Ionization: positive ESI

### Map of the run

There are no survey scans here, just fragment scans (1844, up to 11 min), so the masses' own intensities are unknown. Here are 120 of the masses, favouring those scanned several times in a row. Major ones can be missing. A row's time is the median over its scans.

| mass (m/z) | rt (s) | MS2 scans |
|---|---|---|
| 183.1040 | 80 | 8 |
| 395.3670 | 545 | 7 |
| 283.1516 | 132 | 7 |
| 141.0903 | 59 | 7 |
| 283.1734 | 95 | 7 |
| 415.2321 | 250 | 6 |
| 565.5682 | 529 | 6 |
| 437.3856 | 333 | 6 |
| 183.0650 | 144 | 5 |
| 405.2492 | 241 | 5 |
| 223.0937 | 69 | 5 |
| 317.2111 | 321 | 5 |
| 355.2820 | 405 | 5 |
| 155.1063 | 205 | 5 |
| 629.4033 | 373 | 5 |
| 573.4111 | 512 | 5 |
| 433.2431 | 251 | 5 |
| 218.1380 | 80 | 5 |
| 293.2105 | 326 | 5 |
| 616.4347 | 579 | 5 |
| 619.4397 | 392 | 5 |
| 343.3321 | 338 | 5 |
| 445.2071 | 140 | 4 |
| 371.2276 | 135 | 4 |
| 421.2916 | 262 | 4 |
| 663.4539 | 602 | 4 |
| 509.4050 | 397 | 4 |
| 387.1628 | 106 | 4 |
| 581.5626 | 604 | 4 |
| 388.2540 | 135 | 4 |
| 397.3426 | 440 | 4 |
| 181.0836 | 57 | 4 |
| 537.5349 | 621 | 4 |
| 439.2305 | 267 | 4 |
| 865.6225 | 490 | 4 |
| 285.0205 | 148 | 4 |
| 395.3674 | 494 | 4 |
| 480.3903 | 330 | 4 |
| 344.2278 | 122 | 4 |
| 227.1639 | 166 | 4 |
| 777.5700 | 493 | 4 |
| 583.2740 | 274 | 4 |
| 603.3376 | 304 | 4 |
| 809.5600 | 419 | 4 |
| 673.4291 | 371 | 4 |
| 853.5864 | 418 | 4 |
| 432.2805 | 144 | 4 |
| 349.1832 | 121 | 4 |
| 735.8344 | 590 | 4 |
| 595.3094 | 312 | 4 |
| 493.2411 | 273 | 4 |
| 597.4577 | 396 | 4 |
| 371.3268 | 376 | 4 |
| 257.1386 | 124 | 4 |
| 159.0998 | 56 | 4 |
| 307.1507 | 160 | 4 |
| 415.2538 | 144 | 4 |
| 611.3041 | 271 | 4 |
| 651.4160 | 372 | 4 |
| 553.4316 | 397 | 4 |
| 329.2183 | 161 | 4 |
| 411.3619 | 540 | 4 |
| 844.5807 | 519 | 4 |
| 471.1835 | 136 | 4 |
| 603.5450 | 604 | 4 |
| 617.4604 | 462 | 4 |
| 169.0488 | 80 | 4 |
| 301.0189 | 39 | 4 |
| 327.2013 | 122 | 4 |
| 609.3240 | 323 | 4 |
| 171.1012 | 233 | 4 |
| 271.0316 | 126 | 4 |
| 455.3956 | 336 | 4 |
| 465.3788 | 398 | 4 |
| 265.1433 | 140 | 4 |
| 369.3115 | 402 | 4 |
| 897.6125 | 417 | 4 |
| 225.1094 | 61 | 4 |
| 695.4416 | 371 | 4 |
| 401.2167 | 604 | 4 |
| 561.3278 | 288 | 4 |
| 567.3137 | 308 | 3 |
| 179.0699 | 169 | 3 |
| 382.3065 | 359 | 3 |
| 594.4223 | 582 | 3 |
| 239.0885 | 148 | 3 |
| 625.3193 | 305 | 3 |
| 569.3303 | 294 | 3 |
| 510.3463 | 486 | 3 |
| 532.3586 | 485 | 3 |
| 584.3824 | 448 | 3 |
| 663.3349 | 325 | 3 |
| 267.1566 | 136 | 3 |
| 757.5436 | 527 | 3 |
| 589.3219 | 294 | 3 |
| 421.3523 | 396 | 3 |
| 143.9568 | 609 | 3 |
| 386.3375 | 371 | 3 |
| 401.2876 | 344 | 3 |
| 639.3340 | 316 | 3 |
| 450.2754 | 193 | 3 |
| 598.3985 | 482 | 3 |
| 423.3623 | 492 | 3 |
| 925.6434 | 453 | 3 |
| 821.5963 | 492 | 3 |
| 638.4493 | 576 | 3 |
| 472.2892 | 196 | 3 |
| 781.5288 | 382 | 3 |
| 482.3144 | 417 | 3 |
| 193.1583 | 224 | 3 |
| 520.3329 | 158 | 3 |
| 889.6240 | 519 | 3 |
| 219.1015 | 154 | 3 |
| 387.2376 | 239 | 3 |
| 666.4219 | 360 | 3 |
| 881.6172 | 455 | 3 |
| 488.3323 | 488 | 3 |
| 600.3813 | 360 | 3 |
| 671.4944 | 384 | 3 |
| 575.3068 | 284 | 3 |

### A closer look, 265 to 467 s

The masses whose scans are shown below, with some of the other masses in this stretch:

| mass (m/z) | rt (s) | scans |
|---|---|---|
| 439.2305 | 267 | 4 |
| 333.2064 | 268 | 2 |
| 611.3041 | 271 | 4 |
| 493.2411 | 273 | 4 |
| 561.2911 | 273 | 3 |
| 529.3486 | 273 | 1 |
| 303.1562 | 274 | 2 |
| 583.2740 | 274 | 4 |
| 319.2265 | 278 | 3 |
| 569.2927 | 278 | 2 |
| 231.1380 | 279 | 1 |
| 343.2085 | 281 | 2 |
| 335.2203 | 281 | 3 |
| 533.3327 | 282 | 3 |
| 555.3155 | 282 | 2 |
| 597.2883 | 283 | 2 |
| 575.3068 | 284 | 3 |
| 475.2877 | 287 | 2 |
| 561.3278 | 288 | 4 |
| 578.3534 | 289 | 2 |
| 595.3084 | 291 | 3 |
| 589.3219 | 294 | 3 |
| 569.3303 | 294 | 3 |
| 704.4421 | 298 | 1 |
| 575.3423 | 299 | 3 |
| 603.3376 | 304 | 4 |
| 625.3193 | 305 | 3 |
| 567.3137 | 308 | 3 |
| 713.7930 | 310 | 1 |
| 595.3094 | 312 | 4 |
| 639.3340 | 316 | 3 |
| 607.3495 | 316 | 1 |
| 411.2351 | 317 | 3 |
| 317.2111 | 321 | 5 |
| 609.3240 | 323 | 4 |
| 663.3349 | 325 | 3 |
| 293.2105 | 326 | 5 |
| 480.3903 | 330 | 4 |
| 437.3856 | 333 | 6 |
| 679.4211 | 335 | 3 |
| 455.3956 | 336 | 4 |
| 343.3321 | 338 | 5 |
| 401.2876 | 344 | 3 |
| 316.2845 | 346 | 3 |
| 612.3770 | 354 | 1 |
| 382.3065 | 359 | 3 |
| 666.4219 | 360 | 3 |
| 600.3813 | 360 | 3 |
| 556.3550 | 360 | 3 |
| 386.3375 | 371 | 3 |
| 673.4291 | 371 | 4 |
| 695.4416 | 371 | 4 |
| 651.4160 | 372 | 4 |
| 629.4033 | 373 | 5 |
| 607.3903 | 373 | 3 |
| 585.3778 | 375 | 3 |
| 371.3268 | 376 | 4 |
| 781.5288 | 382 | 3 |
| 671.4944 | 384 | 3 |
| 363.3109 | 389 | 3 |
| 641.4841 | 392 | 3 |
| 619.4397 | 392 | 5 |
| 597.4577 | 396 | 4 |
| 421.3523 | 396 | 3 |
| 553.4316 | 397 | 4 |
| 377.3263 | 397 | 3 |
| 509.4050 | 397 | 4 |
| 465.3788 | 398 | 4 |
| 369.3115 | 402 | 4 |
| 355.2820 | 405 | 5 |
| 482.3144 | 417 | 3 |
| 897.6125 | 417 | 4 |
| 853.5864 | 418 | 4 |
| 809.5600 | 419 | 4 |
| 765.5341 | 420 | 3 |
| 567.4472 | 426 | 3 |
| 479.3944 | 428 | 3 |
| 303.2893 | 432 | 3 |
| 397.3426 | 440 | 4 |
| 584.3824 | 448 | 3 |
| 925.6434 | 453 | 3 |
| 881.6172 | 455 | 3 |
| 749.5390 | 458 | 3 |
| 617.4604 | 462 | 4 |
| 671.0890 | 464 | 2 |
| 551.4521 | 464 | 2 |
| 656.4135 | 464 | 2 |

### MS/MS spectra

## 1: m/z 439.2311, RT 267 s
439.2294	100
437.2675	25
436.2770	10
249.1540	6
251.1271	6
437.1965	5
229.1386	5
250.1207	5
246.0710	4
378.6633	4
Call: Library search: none. No formula scored well.

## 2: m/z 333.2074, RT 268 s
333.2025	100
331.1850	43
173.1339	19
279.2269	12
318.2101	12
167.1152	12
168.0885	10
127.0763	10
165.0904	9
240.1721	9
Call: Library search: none. No formula scored well.

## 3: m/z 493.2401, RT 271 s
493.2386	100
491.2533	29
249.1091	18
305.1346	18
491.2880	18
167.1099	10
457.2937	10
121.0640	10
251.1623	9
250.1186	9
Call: Tentative composition C24H38NaO9+. Another ion of the same compound would help confirm this.

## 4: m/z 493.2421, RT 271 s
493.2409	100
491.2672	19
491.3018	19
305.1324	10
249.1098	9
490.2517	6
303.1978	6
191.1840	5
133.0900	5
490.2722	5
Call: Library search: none. No formula scored well.

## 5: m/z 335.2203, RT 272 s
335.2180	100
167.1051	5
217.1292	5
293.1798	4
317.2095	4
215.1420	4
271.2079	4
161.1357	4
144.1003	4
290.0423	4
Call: Tentative composition C18H32NaO4+. This scan alone may not settle the call.

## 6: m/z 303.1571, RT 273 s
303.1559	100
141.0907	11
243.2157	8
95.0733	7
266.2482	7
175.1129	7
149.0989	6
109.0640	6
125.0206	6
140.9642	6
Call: Tentative composition C16H24NaO4+.

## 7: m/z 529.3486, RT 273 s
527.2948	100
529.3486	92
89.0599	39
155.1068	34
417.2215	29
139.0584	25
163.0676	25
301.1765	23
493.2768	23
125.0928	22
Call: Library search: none. No formula scored well. By mass alone: 155.1068 C9H15O2+, 89.0599 C4H9O2+. Commonly read as 89.0599 (polyethylene glycol unit), though other structures fit.

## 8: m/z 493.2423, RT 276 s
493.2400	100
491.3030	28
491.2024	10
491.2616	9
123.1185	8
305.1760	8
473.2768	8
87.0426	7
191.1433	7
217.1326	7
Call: Tentative composition C24H38NaO9+. Another ion of the same compound would help confirm this.

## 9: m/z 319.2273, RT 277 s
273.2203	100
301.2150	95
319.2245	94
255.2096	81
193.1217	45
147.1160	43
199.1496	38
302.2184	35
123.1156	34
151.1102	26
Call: Likely formula C20H30O3 ([M+H]+, ion C20H31O3+). Estimated probability 0.77.
Structure candidates for C20H30O3 [M+H]+, most likely first:
- Steviol, C=C1CC23CCC4C(C)(C(=O)O)CCCC4(C)C2CCC1(O)C3, p=17%
- 12-Hydroxyabietic acid, CC(C)C1=CC2=CCC3C(C)(C(=O)O)CCCC3(C)C2CC1O, p=4%
- C=CC1(C)C=C2CCC3C(C)(C(=O)O)CCCC3(C)C2CC1O, p=4%
- not listed, p=75%
Peak assignments:
- 147.1160 = C11H15+ loss of C9H16O3
- 193.1217 = C12H17O2+ loss of C8H14O
- 255.2096 = C19H27+ loss of CH2O2 + H2O
- 273.2203 = C19H29O+ loss of CH2O2
- 301.2150 = C20H29O2+ loss of H2O
- 319.2245 = precursor

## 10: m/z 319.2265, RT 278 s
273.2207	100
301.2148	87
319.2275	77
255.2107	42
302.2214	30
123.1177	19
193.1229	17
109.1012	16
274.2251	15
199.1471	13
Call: Likely formula C20H30O3 ([M+H]+, ion C20H31O3+). Estimated probability 0.78. Class: Prenol lipids.
Structure candidates, most likely first:
- Isosteviol, CC12CCC3C(CCC4C(C)(C(=O)O)CCCC34C)(CC1=O)C2 as [M+H]+, p=12%
- Steviol, C=C1CC23CCC4C(C)(C(=O)O)CCCC4(C)C2CCC1(O)C3 as [M+H]+, p=9%
- C=C1CCC2C(C)(C(=O)O)CCCC2(C)C1CCC(=CCO)CO as [M+H-H2O]+, p=7%
- CC(C)C1=CC2(O)CCC3C(C)(C)CCCC34C(=O)OC24CC1 as [M+H]+, p=5%
- not listed, p=67%
Peak assignments:
- 109.1012 = C8H13+
- 193.1229 = C12H17O2+ loss of C8H14O
- 199.1471 = C15H19+ loss of C5H12O3
- 255.2107 = C19H27+ loss of CH2O2 + H2O
- 273.2207 = C19H29O+ loss of CH2O2
- 301.2148 = C20H29O2+ loss of H2O
- 319.2275 = precursor

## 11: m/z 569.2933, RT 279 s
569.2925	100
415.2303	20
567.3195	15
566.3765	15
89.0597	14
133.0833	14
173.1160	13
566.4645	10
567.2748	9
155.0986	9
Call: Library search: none. No formula scored well. By mass alone: 89.0597 C4H9O2+. Commonly read as 89.0597 (polyethylene glycol unit), though other structures fit.

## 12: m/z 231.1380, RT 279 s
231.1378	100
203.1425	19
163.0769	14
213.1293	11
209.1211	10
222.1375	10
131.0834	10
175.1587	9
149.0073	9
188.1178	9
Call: Composition C15H19O2+; not identified further.

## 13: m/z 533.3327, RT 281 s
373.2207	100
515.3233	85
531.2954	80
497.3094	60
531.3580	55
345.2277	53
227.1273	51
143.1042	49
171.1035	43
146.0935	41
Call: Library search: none. No formula scored well. Losses from the precursor: 2 H2O to 497.3094.

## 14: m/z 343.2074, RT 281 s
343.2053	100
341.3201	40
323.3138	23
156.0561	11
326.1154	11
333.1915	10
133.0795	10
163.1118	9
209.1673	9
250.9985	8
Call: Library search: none. No formula scored well. By mass alone: 163.1118 C11H15O+.

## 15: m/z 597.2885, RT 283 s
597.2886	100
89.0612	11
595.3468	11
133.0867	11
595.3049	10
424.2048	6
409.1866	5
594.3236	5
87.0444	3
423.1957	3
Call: Tentative composition C28H46NaO12+. This scan alone may not settle the call.

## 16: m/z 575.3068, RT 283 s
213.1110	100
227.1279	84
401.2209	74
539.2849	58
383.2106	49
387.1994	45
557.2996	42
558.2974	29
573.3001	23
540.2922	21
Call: Tentative composition C28H47O12+. This scan alone may not settle the call. Estimated probability 0.81.
Peak assignments:
- 213.1110 = C11H17O4+
- 227.1279 = C12H19O4+
- 387.1994 = C19H31O8+ loss of C9H16O4
- 539.2849 = C28H43O10+ loss of 2 H2O
- 540.2922 = C28H44O10+•

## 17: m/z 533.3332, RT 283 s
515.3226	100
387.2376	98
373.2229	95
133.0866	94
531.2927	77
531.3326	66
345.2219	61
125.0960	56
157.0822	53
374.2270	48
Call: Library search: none. No formula scored well. Losses from the precursor: H2O to 515.3226. By mass alone: 125.0960 C8H13O+.

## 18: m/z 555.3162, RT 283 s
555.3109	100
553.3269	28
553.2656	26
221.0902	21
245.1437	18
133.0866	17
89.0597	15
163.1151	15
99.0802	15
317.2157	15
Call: Tentative composition C27H48NaO10+. Another ion of the same compound would help confirm this.

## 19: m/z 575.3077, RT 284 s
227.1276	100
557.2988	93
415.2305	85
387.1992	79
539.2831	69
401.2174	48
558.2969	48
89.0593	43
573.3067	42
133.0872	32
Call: Tentative composition C28H47O12+. This scan alone may not settle the call.

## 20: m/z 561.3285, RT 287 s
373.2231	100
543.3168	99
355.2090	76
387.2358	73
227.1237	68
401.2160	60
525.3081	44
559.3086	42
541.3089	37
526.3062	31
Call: Tentative composition C28H49O11+. This scan alone may not settle the call.

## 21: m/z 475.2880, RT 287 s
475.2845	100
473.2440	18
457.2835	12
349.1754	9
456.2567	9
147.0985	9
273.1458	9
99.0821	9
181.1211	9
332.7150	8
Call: Tentative composition C28H40FO5+. This scan alone may not settle the call.

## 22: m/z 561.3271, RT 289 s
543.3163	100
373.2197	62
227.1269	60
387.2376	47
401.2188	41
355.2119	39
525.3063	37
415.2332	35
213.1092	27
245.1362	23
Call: Tentative composition C28H49O11+.
Peak assignments:
- 227.1269 = C12H19O4+
- 355.2119 = C19H31O6+
- 373.2197 = C19H33O7+ loss of C9H16O4
- 387.2376 = C20H35O7+ loss of C8H14O4
- 415.2332 = C21H35O8+ loss of C7H14O3
- 525.3063 = C28H45O9+ loss of 2 H2O
- 543.3163 = C28H47O10+ loss of H2O

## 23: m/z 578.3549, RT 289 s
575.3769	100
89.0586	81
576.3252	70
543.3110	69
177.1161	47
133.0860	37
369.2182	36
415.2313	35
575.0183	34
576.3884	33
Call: Tentative composition C28H52NO11+. This scan alone may not settle the call.

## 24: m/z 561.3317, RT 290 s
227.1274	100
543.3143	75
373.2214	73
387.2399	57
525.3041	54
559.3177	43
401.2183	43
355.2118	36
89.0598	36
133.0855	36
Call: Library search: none. No formula scored well. By mass alone: 133.0855 C6H13O3+, 89.0598 C4H9O2+. Commonly read as 133.0855 (polyethylene glycol unit), 89.0598 (polyethylene glycol unit), though other structures fit.

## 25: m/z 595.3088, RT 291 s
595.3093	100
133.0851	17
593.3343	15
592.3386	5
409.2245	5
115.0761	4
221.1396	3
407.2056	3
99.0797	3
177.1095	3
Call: Composition C29H48NaO11+; not identified further. Another ion of the same compound would help confirm this.

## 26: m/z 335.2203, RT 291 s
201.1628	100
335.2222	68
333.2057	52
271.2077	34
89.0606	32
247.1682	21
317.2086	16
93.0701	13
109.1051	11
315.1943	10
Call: Composition C20H31O4+; not identified further. This scan alone may not settle the call.

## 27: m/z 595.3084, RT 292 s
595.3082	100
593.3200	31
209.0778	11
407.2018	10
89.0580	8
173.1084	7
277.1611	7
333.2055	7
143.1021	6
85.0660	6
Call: Tentative composition C29H48NaO11+. Another ion of the same compound would help confirm this.

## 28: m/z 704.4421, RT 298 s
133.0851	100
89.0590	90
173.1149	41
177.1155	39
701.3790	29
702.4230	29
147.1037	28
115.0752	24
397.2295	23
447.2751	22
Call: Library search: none. No formula scored well. By mass alone: 115.0752 C6H11O2+, 89.0590 C4H9O2+. Commonly read as 89.0590 (polyethylene glycol unit), though other structures fit.

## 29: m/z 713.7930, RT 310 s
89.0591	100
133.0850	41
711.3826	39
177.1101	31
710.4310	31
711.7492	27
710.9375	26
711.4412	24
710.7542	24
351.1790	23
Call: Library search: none. No formula scored well. By mass alone: 89.0591 C4H9O2+. Commonly read as 89.0591 (polyethylene glycol unit), though other structures fit.

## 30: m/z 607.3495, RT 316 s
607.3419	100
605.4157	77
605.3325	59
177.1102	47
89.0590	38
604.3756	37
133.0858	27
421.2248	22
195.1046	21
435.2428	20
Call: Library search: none. No formula scored well. By mass alone: 133.0858 C6H13O3+, 89.0590 C4H9O2+. Commonly read as 133.0858 (polyethylene glycol unit), 89.0590 (polyethylene glycol unit), though other structures fit.

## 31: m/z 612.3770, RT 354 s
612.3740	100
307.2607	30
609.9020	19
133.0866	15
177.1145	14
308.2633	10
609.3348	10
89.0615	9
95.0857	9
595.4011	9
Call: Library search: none. No formula scored well. By mass alone: 95.0857 C7H11+.

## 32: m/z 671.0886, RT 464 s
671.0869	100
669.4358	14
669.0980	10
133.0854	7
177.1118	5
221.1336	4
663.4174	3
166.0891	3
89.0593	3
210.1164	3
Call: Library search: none. No formula scored well. By mass alone: 89.0593 C4H9O2+. Commonly read as 89.0593 (polyethylene glycol unit), though other structures fit.

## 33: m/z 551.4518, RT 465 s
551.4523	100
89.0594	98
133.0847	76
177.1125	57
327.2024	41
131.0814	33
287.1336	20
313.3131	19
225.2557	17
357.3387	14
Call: Likely formula C30H62O8 ([M+H]+, ion C30H63O8+). This scan alone may not settle the call. Estimated probability 0.87.
Structure candidates for C30H62O8 [M+H]+, most likely first:
- CCCCCCCCCCCCCCCCOCCOCCOCCOCCOCCOCCOCCO, p=28%
- not listed, p=72%

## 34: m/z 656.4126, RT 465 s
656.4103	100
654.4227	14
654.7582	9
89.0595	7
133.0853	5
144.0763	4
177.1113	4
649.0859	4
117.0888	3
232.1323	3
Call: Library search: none. No formula scored well. By mass alone: 144.0763 C5H10N3O2+, 89.0595 C4H9O2+. Commonly read as 89.0595 (polyethylene glycol unit), though other structures fit.

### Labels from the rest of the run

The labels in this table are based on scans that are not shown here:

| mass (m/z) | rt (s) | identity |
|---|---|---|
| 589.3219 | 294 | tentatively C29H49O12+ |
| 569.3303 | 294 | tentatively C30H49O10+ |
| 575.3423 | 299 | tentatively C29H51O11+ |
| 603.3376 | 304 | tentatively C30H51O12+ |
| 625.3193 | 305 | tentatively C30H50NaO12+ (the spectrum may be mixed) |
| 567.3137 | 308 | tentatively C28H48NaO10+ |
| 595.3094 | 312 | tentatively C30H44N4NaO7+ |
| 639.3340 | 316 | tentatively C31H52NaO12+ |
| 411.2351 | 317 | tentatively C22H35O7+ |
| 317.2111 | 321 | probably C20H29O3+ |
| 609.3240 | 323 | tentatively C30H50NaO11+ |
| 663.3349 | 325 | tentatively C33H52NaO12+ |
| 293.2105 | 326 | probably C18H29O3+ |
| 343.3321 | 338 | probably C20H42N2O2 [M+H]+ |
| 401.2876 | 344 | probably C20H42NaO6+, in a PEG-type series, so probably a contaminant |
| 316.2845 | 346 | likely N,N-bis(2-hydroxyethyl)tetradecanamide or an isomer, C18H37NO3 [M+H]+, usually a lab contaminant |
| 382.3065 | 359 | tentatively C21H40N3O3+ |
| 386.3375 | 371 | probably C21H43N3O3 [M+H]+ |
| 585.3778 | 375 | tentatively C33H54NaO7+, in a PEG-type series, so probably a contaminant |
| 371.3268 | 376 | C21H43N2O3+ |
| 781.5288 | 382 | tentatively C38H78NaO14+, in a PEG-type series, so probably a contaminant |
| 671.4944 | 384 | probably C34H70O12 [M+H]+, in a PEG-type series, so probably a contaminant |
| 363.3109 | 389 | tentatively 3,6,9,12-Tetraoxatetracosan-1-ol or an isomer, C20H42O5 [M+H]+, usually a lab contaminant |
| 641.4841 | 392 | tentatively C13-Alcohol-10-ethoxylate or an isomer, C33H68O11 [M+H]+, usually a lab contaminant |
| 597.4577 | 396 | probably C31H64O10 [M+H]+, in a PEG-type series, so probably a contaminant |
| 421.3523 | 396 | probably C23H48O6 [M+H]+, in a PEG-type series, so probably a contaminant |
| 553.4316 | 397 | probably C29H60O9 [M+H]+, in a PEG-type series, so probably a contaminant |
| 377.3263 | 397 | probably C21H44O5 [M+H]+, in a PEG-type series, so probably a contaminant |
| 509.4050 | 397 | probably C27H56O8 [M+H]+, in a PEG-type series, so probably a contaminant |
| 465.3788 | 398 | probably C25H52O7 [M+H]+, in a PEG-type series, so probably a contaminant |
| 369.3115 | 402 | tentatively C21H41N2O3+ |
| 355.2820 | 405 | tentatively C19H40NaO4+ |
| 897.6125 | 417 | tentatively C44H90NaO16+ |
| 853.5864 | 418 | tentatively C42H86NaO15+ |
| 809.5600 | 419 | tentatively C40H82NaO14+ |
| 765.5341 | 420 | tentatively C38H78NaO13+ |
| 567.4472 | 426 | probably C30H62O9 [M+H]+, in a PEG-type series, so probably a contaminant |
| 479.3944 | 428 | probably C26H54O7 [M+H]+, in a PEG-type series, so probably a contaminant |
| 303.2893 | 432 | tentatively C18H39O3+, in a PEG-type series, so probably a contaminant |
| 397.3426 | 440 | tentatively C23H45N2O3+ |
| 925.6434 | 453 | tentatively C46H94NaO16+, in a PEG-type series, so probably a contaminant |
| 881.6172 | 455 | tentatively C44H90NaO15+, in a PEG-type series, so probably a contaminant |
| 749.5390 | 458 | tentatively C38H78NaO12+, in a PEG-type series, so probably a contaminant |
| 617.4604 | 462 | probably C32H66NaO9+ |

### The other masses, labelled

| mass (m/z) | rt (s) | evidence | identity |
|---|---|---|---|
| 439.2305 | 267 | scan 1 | no label |
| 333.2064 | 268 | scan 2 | no label |
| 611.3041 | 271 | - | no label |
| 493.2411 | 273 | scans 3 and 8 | tentatively C24H38NaO9+ |
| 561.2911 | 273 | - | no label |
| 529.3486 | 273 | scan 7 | no label |
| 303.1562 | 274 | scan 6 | tentatively C16H24NaO4+ |
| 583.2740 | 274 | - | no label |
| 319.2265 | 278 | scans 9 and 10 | probably C20H30O3 [M+H]+ |
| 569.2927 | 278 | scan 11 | no label |
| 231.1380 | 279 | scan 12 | probably C15H19O2+ |
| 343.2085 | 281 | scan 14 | no label |
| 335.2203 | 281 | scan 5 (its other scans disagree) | tentatively C18H32NaO4+ |
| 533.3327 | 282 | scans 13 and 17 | no label |
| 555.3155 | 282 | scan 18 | tentatively C27H48NaO10+ |
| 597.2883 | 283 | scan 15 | tentatively C28H46NaO12+ |
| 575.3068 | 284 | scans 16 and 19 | tentatively C28H47O12+ |
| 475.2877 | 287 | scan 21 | tentatively C28H40FO5+ |
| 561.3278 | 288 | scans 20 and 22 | tentatively C28H49O11+ |
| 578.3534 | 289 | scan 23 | tentatively C28H52NO11+ |
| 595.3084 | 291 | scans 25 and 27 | probably C29H48NaO11+ |
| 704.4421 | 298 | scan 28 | no label |
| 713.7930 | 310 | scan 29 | no label |
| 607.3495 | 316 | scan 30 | no label |
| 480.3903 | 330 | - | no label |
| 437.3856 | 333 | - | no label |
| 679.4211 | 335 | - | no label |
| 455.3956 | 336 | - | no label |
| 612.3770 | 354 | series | likely a PEG-type polymer or detergent, one of a series 44.026 Da apart in neutral mass |
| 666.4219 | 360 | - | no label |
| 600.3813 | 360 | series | likely a PEG-type polymer or detergent, one of a series 44.026 Da apart in neutral mass |
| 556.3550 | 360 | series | likely a PEG-type polymer or detergent, one of a series 44.026 Da apart in neutral mass |
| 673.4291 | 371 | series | likely a PEG-type polymer or detergent, one of a series 44.026 Da apart in neutral mass |
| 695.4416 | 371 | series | likely a PEG-type polymer or detergent, one of a series 44.026 Da apart in neutral mass |
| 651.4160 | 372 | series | likely a PEG-type polymer or detergent, one of a series 44.026 Da apart in neutral mass |
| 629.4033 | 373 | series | likely a PEG-type polymer or detergent, one of a series 44.026 Da apart in neutral mass |
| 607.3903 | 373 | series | likely a PEG-type polymer or detergent, one of a series 44.026 Da apart in neutral mass |
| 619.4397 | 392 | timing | probably [M+Na]+ of the molecule that gives 597.4577 (C31H64O10), in a PEG-type series, so probably a contaminant |
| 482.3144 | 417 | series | likely a PEG-type polymer or detergent, one of a series 44.026 Da apart in neutral mass |
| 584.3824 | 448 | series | likely a PEG-type polymer or detergent, one of a series 44.026 Da apart in neutral mass |
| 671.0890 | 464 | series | likely a PEG-type polymer or detergent, one of a series 44.026 Da apart in neutral mass |
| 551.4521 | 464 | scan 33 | probably C30H62O8 [M+H]+, in a PEG-type series, so probably a contaminant |
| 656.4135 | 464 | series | likely a PEG-type polymer or detergent, one of a series 44.026 Da apart in neutral mass |

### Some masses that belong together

- At 396 s, 2 masses probably come from one molecule, C31H64O10, in a PEG-type series, so probably a contaminant: 597.4577 [M+H]+ and 619.4397 [M+Na]+.